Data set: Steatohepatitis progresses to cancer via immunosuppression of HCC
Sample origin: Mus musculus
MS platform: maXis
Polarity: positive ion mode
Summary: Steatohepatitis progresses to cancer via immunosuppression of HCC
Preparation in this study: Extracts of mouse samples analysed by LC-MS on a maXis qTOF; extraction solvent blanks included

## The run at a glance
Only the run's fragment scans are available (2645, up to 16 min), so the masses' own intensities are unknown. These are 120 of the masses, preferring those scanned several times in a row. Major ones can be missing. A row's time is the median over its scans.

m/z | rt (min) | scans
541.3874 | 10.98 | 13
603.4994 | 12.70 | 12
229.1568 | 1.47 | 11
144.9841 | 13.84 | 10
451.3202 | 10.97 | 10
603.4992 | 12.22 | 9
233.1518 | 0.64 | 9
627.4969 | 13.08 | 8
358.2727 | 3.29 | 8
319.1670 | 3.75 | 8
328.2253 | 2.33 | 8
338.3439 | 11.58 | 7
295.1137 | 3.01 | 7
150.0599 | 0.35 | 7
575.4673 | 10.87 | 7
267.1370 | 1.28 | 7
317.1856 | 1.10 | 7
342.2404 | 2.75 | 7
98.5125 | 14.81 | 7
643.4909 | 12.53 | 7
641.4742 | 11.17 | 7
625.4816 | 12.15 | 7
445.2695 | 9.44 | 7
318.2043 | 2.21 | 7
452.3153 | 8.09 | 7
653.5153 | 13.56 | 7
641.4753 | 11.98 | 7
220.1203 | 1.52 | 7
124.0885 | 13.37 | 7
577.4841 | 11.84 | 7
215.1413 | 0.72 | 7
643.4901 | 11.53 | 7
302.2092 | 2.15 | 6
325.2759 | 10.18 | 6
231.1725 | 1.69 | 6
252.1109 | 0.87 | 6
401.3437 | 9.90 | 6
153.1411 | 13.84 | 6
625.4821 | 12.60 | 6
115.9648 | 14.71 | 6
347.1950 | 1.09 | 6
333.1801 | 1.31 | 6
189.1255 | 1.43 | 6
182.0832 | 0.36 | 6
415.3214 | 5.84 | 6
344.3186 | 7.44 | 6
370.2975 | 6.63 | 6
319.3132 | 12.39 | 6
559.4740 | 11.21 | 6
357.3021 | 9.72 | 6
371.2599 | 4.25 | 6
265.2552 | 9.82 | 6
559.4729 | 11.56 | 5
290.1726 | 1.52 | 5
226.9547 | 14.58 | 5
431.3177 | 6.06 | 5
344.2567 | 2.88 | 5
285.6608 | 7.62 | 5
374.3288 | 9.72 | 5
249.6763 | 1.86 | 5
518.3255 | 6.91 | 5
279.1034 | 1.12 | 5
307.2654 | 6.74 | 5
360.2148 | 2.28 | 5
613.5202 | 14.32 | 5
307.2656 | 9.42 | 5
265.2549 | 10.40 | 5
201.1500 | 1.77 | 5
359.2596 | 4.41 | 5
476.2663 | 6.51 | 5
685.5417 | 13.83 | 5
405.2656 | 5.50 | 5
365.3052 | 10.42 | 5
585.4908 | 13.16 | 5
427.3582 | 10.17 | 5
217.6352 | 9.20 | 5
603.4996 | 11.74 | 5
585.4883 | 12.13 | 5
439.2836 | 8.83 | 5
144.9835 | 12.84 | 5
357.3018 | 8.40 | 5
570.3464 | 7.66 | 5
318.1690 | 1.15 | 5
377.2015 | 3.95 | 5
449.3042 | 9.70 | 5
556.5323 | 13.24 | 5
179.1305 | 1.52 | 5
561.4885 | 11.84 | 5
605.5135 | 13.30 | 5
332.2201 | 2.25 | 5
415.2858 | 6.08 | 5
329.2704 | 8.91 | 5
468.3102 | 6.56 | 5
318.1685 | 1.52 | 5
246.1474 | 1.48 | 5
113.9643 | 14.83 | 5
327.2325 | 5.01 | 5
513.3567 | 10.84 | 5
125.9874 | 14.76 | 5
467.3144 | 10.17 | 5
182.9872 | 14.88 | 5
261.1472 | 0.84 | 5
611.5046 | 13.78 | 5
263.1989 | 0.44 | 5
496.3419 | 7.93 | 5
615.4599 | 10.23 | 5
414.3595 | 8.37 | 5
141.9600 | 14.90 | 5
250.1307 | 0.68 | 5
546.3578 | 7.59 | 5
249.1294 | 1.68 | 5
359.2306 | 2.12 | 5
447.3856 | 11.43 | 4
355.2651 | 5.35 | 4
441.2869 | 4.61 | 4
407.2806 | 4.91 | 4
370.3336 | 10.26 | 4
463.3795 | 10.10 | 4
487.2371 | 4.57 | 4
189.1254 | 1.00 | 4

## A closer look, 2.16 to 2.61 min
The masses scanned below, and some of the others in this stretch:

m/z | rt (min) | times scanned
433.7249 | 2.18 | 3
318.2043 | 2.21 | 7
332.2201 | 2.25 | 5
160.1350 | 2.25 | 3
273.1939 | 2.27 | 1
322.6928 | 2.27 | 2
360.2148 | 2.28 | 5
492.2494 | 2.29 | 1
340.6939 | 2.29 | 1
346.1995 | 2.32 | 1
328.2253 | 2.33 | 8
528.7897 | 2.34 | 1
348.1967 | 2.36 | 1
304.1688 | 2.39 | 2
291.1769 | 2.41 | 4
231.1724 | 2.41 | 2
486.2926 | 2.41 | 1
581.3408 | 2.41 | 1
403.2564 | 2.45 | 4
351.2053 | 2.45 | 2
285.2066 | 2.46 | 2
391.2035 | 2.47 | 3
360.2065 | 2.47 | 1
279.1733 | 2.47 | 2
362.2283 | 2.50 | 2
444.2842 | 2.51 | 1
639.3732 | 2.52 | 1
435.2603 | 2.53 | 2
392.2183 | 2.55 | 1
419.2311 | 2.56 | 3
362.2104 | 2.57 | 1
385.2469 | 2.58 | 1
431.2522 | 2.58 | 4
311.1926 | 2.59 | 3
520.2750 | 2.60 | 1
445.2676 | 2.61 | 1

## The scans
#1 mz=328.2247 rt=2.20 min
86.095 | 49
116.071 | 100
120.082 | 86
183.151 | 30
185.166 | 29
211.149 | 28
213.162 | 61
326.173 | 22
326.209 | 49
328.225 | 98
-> Tentatively Ile-Val-Pro, CCC(C)C(N)C(=O)NC(C(=O)N1CCCC1C(=O)O)C(C)C or a related isomer (C16H29N3O4, [M+H]+).
Ranked candidates for C16H29N3O4 [M+H]+: 6% Leu-Val-Pro, CC(C)CC(N)C(=O)NC(C(=O)N1CCCC1C(=O)O)C(C)C | 6% Ile-Val-Pro, CCC(C)C(N)C(=O)NC(C(=O)N1CCCC1C(=O)O)C(C)C | 88% not listed
Peaks: m/z 328.225 precursor | m/z 213.162 C11H21N2O2+ | m/z 185.166 C10H21N2O+ | m/z 183.151 C10H19N2O+ | m/z 120.082 C8H10N+ | m/z 116.071 C5H10NO2+ | m/z 86.095 C5H12N+

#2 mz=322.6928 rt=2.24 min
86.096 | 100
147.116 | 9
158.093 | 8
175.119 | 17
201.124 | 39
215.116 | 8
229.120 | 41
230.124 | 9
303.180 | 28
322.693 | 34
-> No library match. No formula scored well. By mass alone: 86.096 C5H12N+.

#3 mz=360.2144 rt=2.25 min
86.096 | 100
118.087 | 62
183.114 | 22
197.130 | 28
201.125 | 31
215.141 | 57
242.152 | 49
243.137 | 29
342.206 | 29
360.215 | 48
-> Ion C16H30N3O6+, likely [M+H]+ of C16H29N3O6; structure open.
Ranked candidates for C16H29N3O6 [M+H]+: 7% Glu-Leu-Val, CC(C)CC(NC(=O)C(N)CCC(=O)O)C(=O)NC(C(=O)O)C(C)C | 6% Glu-Ile-Val, CCC(C)C(NC(=O)C(N)CCC(=O)O)C(=O)NC(C(=O)O)C(C)C | 87% not listed
Peaks: m/z 360.215 precursor | m/z 342.206 C16H28N3O5+ | m/z 243.137 C11H19N2O4+ | m/z 242.152 C11H20N3O3+ | m/z 215.141 C10H19N2O3+ | m/z 201.125 C9H17N2O3+ | m/z 197.130 C10H17N2O2+ | m/z 183.114 C9H15N2O2+ | m/z 118.087 C5H12NO2+ | m/z 86.096 C5H12N+

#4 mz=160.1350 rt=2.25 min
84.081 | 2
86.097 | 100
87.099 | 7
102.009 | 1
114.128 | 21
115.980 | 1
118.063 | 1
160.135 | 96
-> Composition C8H18NO2+; not identified further.
Peaks: m/z 160.135 precursor | m/z 114.128 C7H16N+ | m/z 86.097 C5H12N+

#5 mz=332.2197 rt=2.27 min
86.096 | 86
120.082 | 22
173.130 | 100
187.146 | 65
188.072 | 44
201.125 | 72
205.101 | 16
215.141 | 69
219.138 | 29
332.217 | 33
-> Ion C15H30N3O5+, likely [M+H]+ of C15H29N3O5; structure open.
Peaks: m/z 332.217 precursor | m/z 215.141 C10H19N2O3+ | m/z 201.125 C9H17N2O3+ | m/z 187.146 C9H19N2O2+ | m/z 173.130 C8H17N2O2+ | m/z 120.082 C8H10N+ | m/z 86.096 C5H12N+

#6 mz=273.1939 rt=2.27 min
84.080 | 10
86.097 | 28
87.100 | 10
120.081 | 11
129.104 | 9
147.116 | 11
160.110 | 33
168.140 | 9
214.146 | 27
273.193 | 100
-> Ion C12H25N4O3+, likely [M+H]+ of C12H24N4O3; structure open. Likely class: Carboxylic acids and derivatives. This scan alone may not settle the call.
Ranked candidates for C12H24N4O3 [M+H]+: 11% CCC(C)C(NC(=O)CCCCNC(=N)N)C(=O)O (in silico) | 7% CC(C)CC(NC(=O)CCCCNC(=N)N)C(=O)O (in silico) | 82% not listed
Peaks: m/z 273.193 precursor | m/z 214.146 C11H20NO3+ | m/z 168.140 C10H18NO+ | m/z 160.110 C6H14N3O2+ | m/z 129.104 C6H13N2O+ | m/z 120.081 C8H10N+ | m/z 86.097 C5H12N+ | m/z 84.080 C5H10N+

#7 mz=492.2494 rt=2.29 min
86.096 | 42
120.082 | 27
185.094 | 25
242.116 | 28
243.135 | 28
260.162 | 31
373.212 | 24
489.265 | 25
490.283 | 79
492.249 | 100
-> Ion formula probably C23H34N5O7+. This spectrum alone may not be enough to confirm it.
Peaks: m/z 492.249 precursor | m/z 260.162 C11H22N3O4+ | m/z 243.135 C11H19N2O4+ | m/z 242.116 C10H16N3O4+ | m/z 185.094 C8H13N2O3+ | m/z 120.082 C8H10N+ | m/z 86.096 C5H12N+

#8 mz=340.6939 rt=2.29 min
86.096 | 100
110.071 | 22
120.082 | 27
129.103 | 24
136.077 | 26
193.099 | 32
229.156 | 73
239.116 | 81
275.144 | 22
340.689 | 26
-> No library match. No formula scored well. By mass alone: 120.082 C8H10N+, 86.096 C5H12N+.

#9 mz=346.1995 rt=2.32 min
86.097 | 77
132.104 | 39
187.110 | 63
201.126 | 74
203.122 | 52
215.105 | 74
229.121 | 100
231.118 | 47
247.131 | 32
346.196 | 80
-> Ion C15H28N3O6+, likely [M+H]+ of C15H27N3O6; structure open.
Peaks: m/z 346.196 precursor | m/z 247.131 C10H19N2O5+ | m/z 229.121 C10H17N2O4+ | m/z 215.105 C9H15N2O4+ | m/z 201.126 C9H17N2O3+ | m/z 187.110 C8H15N2O3+ | m/z 132.104 C6H14NO2+ | m/z 86.097 C5H12N+

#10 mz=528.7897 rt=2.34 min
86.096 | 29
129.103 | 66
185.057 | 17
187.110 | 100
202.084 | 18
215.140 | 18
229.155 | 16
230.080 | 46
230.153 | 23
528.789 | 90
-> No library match. No formula scored well. By mass alone: 86.096 C5H12N+.

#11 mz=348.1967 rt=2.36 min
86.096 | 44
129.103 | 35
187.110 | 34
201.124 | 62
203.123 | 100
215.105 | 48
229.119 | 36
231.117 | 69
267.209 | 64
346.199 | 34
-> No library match. Candidate ion formulas, none certain: C15H30N3O4S+ 0.15. By mass alone: 86.096 C5H12N+.

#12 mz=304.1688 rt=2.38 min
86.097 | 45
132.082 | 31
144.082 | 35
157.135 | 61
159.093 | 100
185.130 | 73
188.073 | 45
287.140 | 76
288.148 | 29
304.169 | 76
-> Tentatively Val-trp, CC(C)C(N)C(=O)NC(Cc1c[nH]c2ccccc12)C(=O)O or a related isomer (C16H21N3O3, [M+H]+). This scan alone may not settle the call.
Ranked candidates for C16H21N3O3 [M+H]+: 22% Val-trp, CC(C)C(N)C(=O)NC(Cc1c[nH]c2ccccc12)C(=O)O | 14% 2-(2-aminopentanoylamino)-3-(1H-indol-3-yl)propanoic acid, CCCC(N)C(=O)NC(Cc1c[nH]c2ccccc12)C(=O)O | 3% tryptophylvaline, CC(C)C(NC(=O)C(N)Cc1c[nH]c2ccccc12)C(=O)O | 61% not listed
Peaks: m/z 304.169 precursor | m/z 287.140 C16H19N2O3+ | m/z 188.073 C11H10NO2+ | m/z 185.130 C9H17N2O2+ | m/z 159.093 C10H11N2+ | m/z 157.135 C8H17N2O+ | m/z 144.082 C10H10N+ | m/z 132.082 C9H10N+ | m/z 86.097 C5H12N+

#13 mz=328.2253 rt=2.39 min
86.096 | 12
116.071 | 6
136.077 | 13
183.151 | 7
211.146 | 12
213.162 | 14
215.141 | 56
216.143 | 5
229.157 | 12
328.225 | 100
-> Tentatively Ile-Pro-Val, CCC(C)C(N)C(=O)N1CCCC1C(=O)NC(C(=O)O)C(C)C or a related isomer (C16H29N3O4, [M+H]+).
Ranked candidates for C16H29N3O4 [M+H]+: 14% Ile-Pro-Val, CCC(C)C(N)C(=O)N1CCCC1C(=O)NC(C(=O)O)C(C)C | 6% Leu-Pro-Val, CC(C)CC(N)C(=O)N1CCCC1C(=O)NC(C(=O)O)C(C)C | 3% Leu-Val-Pro, CC(C)CC(N)C(=O)NC(C(=O)N1CCCC1C(=O)O)C(C)C | 77% not listed
Peaks: m/z 328.225 precursor | m/z 229.157 C11H21N2O3+ | m/z 215.141 C10H19N2O3+ | m/z 213.162 C11H21N2O2+ | m/z 211.146 C11H19N2O2+ | m/z 183.151 C10H19N2O+ | m/z 136.077 C8H10NO+ | m/z 116.071 C5H10NO2+ | m/z 86.096 C5H12N+

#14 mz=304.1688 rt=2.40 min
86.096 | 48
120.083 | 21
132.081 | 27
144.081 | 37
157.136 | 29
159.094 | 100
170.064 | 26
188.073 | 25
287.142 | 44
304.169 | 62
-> Ion C16H22N3O3+, likely [M+H]+ of C16H21N3O3; structure open. Likely class: Carboxylic acids and derivatives.
Ranked candidates for C16H21N3O3 [M+H]+: 11% tryptophylvaline, CC(C)C(NC(=O)C(N)Cc1c[nH]c2ccccc12)C(=O)O | 10% Val-trp, CC(C)C(N)C(=O)NC(Cc1c[nH]c2ccccc12)C(=O)O | 79% not listed
Peaks: m/z 304.169 precursor | m/z 287.142 C16H19N2O3+ | m/z 188.073 C11H10NO2+ | m/z 159.094 C10H11N2+ | m/z 157.136 C8H17N2O+ | m/z 144.081 C10H10N+ | m/z 132.081 C9H10N+ | m/z 120.083 C8H10N+ | m/z 86.096 C5H12N+

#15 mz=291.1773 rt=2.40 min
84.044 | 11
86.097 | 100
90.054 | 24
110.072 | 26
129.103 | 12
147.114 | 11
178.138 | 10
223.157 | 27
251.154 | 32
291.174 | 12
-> Ion formula probably C13H27N2O3S+. This scan alone may not settle the call.
Peaks: m/z 291.174 precursor | m/z 147.114 C6H15N2O2+ | m/z 129.103 C6H13N2O+ | m/z 90.054 C3H8NO2+ | m/z 86.097 C5H12N+ | m/z 84.044 C4H6NO+

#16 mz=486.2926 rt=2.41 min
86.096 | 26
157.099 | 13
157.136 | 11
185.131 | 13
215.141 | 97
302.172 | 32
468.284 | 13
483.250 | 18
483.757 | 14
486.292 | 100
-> Ion C22H40N5O7+, likely [M+H]+ of C22H39N5O7; structure open. Likely class: Polypeptides. This scan alone may not settle the call.
Ranked candidates for C22H39N5O7 [M+H]+: 7% CC(C)CC(N)C(=O)NC(C)C(=O)NC(CO)C(=O)N1CCCC1C(=O)NC(C(=O)O)C(C)C (in silico) | 3% CC(C)CC(NC(=O)C(C)N)C(=O)NC(CO)C(=O)N1CCCC1C(=O)NC(C(=O)O)C(C)C (in silico) | 90% not listed
Peaks: m/z 486.292 precursor | m/z 468.284 C22H38N5O6+ | m/z 302.172 C13H24N3O5+ | m/z 215.141 C10H19N2O3+ | m/z 185.131 C9H17N2O2+ | m/z 157.136 C8H17N2O+ | m/z 157.099 C7H13N2O2+ | m/z 86.096 C5H12N+

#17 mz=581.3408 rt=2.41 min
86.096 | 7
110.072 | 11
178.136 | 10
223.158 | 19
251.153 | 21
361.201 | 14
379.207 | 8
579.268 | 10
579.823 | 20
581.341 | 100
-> Ion C26H45N8O7+, likely [M+H]+ of C26H44N8O7; structure open.
Peaks: m/z 581.341 precursor | m/z 178.136 C10H16N3+ | m/z 110.072 C5H8N3+ | m/z 86.096 C5H12N+

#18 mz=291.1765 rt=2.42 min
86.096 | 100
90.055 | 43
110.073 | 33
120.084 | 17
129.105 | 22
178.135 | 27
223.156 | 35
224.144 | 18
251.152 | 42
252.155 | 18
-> Ion formula probably C13H27N2O3S+. This scan alone may not settle the call.
Peaks: m/z 120.084 C5H14NS+ | m/z 90.055 C3H8NO2+ | m/z 86.096 C5H12N+

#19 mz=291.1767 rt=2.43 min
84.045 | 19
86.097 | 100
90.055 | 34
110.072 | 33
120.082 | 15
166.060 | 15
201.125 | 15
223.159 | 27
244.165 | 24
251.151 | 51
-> Ion formula probably C13H27N2O3S+. This scan alone may not settle the call.
Peaks: m/z 201.125 C9H17N2O3+ | m/z 120.082 C8H10N+ | m/z 90.055 C3H8NO2+ | m/z 86.097 C5H12N+ | m/z 84.045 C4H6NO+

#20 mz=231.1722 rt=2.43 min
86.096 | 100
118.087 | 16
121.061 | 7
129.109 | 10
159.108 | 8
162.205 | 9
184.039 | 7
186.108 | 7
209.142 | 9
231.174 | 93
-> Ion formula probably C11H23N2O3+. Likely class: Carboxylic acids and derivatives.
Peaks: m/z 231.174 precursor | m/z 121.061 C3H9N2O3+ | m/z 118.087 C5H12NO2+ | m/z 86.096 C5H12N+

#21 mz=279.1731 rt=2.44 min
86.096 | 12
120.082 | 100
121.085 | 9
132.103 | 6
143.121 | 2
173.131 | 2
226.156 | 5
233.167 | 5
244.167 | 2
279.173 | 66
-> Tentatively H-Phe-Leu-OH, CC(C)CC(NC(=O)C(N)Cc1ccccc1)C(=O)O or a related isomer (C15H22N2O3, [M+H]+).
Peaks: m/z 279.173 precursor | m/z 233.167 C14H21N2O+ | m/z 132.103 C6H14NO2+ | m/z 120.082 C8H10N+ | m/z 86.096 C5H12N+

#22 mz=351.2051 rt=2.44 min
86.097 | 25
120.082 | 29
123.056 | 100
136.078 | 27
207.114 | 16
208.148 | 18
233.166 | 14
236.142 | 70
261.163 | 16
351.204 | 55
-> Ion C17H27N4O4+, likely [M+H]+ of C17H26N4O4; structure open. This scan alone may not settle the call.
Peaks: m/z 351.204 precursor | m/z 261.163 C15H21N2O2+ | m/z 236.142 C12H18N3O2+ | m/z 233.166 C14H21N2O+ | m/z 207.114 C11H15N2O2+ | m/z 136.078 C8H10NO+ | m/z 123.056 C6H7N2O+ | m/z 120.082 C8H10N+ | m/z 86.097 C5H12N+

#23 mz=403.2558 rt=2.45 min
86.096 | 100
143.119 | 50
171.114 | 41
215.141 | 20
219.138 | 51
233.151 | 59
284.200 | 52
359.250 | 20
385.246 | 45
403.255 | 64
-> Ion C18H35N4O6+, likely [M+H]+ of C18H34N4O6; structure open.
Peaks: m/z 403.255 precursor | m/z 385.246 C18H33N4O5+ | m/z 284.200 C14H26N3O3+ | m/z 233.151 C10H21N2O4+ | m/z 215.141 C10H19N2O3+ | m/z 171.114 C8H15N2O2+ | m/z 143.119 C7H15N2O+ | m/z 86.096 C5H12N+

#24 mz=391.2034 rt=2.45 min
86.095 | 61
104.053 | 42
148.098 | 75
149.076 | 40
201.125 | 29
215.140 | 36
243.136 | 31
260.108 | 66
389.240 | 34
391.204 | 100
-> Ion C16H31N4O5S+, likely [M+H]+ of C16H30N4O5S; structure open.
Ranked candidates for C16H30N4O5S [M+H]+: 6% Met-Gln-Leu, CSCCC(N)C(=O)NC(CCC(N)=O)C(=O)NC(CC(C)C)C(=O)O | 5% Met-Gln-Ile, CCC(C)C(NC(=O)C(CCC(N)=O)NC(=O)C(N)CCSC)C(=O)O | 89% not listed
Peaks: m/z 391.204 precursor | m/z 260.108 C10H18N3O3S+ | m/z 243.136 C11H19N2O4+ | m/z 215.140 C10H19N2O3+ | m/z 201.125 C9H17N2O3+ | m/z 149.076 C5H13N2OS+ | m/z 148.098 C6H14NO3+ | m/z 104.053 C4H10NS+ | m/z 86.095 C5H12N+

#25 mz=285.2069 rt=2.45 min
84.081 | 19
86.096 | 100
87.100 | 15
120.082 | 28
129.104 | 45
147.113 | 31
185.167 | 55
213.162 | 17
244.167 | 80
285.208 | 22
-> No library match. No formula scored well. By mass alone: 120.082 C8H10N+, 86.096 C5H12N+, 84.081 C5H10N+.

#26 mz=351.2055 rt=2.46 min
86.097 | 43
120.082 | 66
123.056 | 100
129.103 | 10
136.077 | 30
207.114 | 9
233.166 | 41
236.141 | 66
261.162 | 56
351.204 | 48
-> Ion C17H27N4O4+, likely [M+H]+ of C17H26N4O4; structure open. This scan alone may not settle the call.
Peaks: m/z 351.204 precursor | m/z 261.162 C15H21N2O2+ | m/z 236.141 C12H18N3O2+ | m/z 233.166 C14H21N2O+ | m/z 207.114 C11H15N2O2+ | m/z 136.077 C8H10NO+ | m/z 129.103 C6H13N2O+ | m/z 123.056 C6H7N2O+ | m/z 120.082 C8H10N+ | m/z 86.097 C5H12N+

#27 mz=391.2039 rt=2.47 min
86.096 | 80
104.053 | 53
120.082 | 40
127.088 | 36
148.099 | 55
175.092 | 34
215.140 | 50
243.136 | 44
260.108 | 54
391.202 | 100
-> Ion C16H31N4O5S+, likely [M+H]+ of C16H30N4O5S; structure open.
Ranked candidates for C16H30N4O5S [M+H]+: 6% Met-Gln-Leu, CSCCC(N)C(=O)NC(CCC(N)=O)C(=O)NC(CC(C)C)C(=O)O | 5% Met-Gln-Ile, CCC(C)C(NC(=O)C(CCC(N)=O)NC(=O)C(N)CCSC)C(=O)O | 89% not listed
Peaks: m/z 391.202 precursor | m/z 260.108 C10H18N3O3S+ | m/z 243.136 C11H19N2O4+ | m/z 215.140 C10H19N2O3+ | m/z 175.092 C7H15N2OS+ | m/z 148.099 C6H14NO3+ | m/z 127.088 C6H11N2O+ | m/z 120.082 C8H10N+ | m/z 104.053 C4H10NS+ | m/z 86.096 C5H12N+

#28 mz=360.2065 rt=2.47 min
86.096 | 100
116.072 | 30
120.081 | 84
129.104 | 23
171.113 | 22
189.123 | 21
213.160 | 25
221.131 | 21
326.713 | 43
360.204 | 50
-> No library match. No formula scored well. By mass alone: 116.072 C5H10NO2+, 86.096 C5H12N+.

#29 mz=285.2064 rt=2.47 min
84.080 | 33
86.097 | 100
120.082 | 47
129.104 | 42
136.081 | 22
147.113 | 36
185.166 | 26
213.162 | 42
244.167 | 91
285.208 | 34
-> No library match. No formula scored well. By mass alone: 120.082 C8H10N+, 86.097 C5H12N+.

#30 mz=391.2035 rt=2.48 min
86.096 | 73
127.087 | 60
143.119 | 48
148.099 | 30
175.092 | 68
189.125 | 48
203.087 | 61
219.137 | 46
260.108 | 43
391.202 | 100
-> Ion C16H31N4O5S+, likely [M+H]+ of C16H30N4O5S; structure open.
Ranked candidates for C16H30N4O5S [M+H]+: 6% CCC(C)C(NC(=O)CNC(=O)C(CCSC)NC(=O)C(C)N)C(=O)O (in silico) | 6% CCC(C)C(NC(=O)CNC(=O)C(CCSC)NC(=O)CCN)C(=O)O | 88% not listed
Peaks: m/z 391.202 precursor | m/z 260.108 C10H18N3O3S+ | m/z 219.137 C9H19N2O4+ | m/z 189.125 C8H17N2O3+ | m/z 175.092 C7H15N2OS+ | m/z 148.099 C6H14NO3+ | m/z 143.119 C7H15N2O+ | m/z 127.087 C6H11N2O+ | m/z 86.096 C5H12N+

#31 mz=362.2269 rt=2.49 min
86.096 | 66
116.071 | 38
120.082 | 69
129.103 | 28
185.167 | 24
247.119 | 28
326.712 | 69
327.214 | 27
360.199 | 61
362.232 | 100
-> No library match. No formula scored well. By mass alone: 116.071 C5H10NO2+, 86.096 C5H12N+.

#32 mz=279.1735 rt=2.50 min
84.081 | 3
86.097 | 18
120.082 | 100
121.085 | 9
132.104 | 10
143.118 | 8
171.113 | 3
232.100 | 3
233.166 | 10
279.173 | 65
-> Tentatively H-Phe-Leu-OH, CC(C)CC(NC(=O)C(N)Cc1ccccc1)C(=O)O or a related isomer (C15H22N2O3, [M+H]+). Likely class: Carboxylic acids and derivatives.
Peaks: m/z 279.173 precursor | m/z 233.166 C14H21N2O+ | m/z 143.118 C7H15N2O+ | m/z 132.104 C6H14NO2+ | m/z 120.082 C8H10N+ | m/z 86.097 C5H12N+

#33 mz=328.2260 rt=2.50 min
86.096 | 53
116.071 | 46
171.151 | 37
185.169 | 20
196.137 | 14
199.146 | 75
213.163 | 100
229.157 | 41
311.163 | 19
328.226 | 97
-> Tentatively Ile-Val-Pro, CCC(C)C(N)C(=O)NC(C(=O)N1CCCC1C(=O)O)C(C)C or a related isomer (C16H29N3O4, [M+H]+).
Peaks: m/z 328.226 precursor | m/z 229.157 C11H21N2O3+ | m/z 213.163 C11H21N2O2+ | m/z 199.146 C10H19N2O2+ | m/z 171.151 C9H19N2O+ | m/z 116.071 C5H10NO2+ | m/z 86.096 C5H12N+

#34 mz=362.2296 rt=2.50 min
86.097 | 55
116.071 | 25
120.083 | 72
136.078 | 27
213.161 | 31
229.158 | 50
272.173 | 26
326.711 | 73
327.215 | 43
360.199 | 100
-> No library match. No formula scored well. By mass alone: 116.071 C5H10NO2+, 86.097 C5H12N+.

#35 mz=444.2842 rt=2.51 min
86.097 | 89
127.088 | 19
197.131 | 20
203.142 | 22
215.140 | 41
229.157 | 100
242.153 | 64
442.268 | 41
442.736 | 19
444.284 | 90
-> Ion formula probably C20H38N5O6+.
Peaks: m/z 444.284 precursor | m/z 242.153 C11H20N3O3+ | m/z 229.157 C11H21N2O3+ | m/z 215.140 C10H19N2O3+ | m/z 197.131 C10H17N2O2+ | m/z 127.088 C6H11N2O+ | m/z 86.097 C5H12N+

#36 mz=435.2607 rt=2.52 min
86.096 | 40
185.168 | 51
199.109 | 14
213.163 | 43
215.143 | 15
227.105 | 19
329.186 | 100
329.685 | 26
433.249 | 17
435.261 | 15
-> Ion formula probably C22H35N4O5+. This scan alone may not settle the call.
Peaks: m/z 435.261 precursor | m/z 227.105 C10H15N2O4+ | m/z 199.109 C9H15N2O3+ | m/z 185.168 C10H21N2O+ | m/z 86.096 C5H12N+

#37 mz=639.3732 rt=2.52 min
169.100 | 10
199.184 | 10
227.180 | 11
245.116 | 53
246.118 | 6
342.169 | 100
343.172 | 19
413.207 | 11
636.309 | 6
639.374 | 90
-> Ion C30H51N6O9+, likely [M+H]+ of C30H50N6O9; structure open. Likely class: Polypeptides.
Peaks: m/z 639.374 precursor | m/z 413.207 C18H29N4O7+ | m/z 227.180 C17H23+ | m/z 169.100 C8H13N2O2+

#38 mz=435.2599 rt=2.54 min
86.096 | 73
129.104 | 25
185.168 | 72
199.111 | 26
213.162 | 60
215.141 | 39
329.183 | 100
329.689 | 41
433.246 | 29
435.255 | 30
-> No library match. No formula scored well. By mass alone: 86.096 C5H12N+.

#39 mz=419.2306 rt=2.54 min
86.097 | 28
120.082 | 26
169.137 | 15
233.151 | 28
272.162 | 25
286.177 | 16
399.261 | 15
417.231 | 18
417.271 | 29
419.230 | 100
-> Ion C21H31N4O5+, likely [M+H]+ of C21H30N4O5; structure open. This scan alone may not settle the call.
Ranked candidates for C21H30N4O5 [M+H]+: 10% CC(C)C(NC(=O)C1CCCN1C(=O)C(N)Cc1ccccc1)C(=O)NCC(=O)O (in silico) | 90% not listed
Peaks: m/z 419.230 precursor | m/z 286.177 C13H24N3O4+ | m/z 272.162 C12H22N3O4+ | m/z 233.151 C10H21N2O4+ | m/z 120.082 C8H10N+ | m/z 86.097 C5H12N+

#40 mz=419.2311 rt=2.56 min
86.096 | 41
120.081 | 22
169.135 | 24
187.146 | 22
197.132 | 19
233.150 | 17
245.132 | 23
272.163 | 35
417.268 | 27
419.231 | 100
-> Ion C21H31N4O5+, likely [M+H]+ of C21H30N4O5; structure open.
Ranked candidates for C21H30N4O5 [M+H]+: 13% CC(C)C(NC(=O)C1CCCN1C(=O)C(N)Cc1ccccc1)C(=O)NCC(=O)O (in silico) | 87% not listed
Peaks: m/z 419.231 precursor | m/z 272.163 C12H22N3O4+ | m/z 233.150 C10H21N2O4+ | m/z 197.132 C15H17+ | m/z 187.146 C9H19N2O2+ | m/z 169.135 C9H17N2O+ | m/z 120.081 C8H10N+ | m/z 86.096 C5H12N+

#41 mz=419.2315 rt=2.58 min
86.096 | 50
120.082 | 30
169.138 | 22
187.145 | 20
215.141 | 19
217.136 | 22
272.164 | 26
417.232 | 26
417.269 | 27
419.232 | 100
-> Ion C21H31N4O5+, likely [M+H]+ of C21H30N4O5; structure open. This scan alone may not settle the call.
Ranked candidates for C21H30N4O5 [M+H]+: 10% CC(C)C(NC(=O)C1CCCN1C(=O)C(N)Cc1ccccc1)C(=O)NCC(=O)O (in silico) | 90% not listed
Peaks: m/z 419.232 precursor | m/z 217.136 C13H17N2O+ | m/z 215.141 C10H19N2O3+ | m/z 187.145 C9H19N2O2+ | m/z 120.082 C8H10N+ | m/z 86.096 C5H12N+

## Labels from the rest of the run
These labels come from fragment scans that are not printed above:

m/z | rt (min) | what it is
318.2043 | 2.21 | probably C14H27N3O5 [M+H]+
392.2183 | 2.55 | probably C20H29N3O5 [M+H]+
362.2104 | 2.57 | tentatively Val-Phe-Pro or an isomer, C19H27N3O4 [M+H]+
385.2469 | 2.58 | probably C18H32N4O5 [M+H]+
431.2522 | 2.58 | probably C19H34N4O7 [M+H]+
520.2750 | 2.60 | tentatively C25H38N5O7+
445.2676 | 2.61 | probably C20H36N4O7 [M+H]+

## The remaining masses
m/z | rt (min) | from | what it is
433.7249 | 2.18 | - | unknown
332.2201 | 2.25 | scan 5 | probably C15H29N3O5 [M+H]+
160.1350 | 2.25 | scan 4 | C8H18NO2+
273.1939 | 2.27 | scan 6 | probably C12H24N4O3 [M+H]+
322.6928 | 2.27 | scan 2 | unknown
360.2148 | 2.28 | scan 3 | probably C16H29N3O6 [M+H]+
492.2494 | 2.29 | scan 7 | tentatively C23H34N5O7+
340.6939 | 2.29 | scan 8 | unknown
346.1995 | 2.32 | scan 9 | probably C15H27N3O6 [M+H]+
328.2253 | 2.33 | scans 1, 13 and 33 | tentatively Ile-Val-Pro or an isomer, C16H29N3O4 [M+H]+
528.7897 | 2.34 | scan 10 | unknown
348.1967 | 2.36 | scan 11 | unknown
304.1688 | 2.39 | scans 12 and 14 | tentatively Val-trp or an isomer, C16H21N3O3 [M+H]+
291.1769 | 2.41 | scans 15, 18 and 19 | tentatively C13H27N2O3S+
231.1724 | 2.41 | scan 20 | tentatively C11H23N2O3+
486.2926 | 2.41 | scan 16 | probably C22H39N5O7 [M+H]+
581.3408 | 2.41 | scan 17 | probably C26H44N8O7 [M+H]+
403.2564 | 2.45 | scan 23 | probably C18H34N4O6 [M+H]+
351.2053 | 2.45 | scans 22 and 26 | probably C17H26N4O4 [M+H]+
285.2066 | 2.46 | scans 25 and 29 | unknown
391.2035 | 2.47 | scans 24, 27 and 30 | probably C16H30N4O5S [M+H]+
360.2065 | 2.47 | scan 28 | unknown
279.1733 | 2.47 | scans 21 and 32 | tentatively H-Phe-Leu-OH or an isomer, C15H22N2O3 [M+H]+
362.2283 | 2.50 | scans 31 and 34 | unknown
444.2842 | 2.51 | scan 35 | tentatively C20H38N5O6+
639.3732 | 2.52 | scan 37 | probably C30H50N6O9 [M+H]+
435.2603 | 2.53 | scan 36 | tentatively C22H35N4O5+
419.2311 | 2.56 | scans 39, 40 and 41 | probably C21H30N4O5 [M+H]+
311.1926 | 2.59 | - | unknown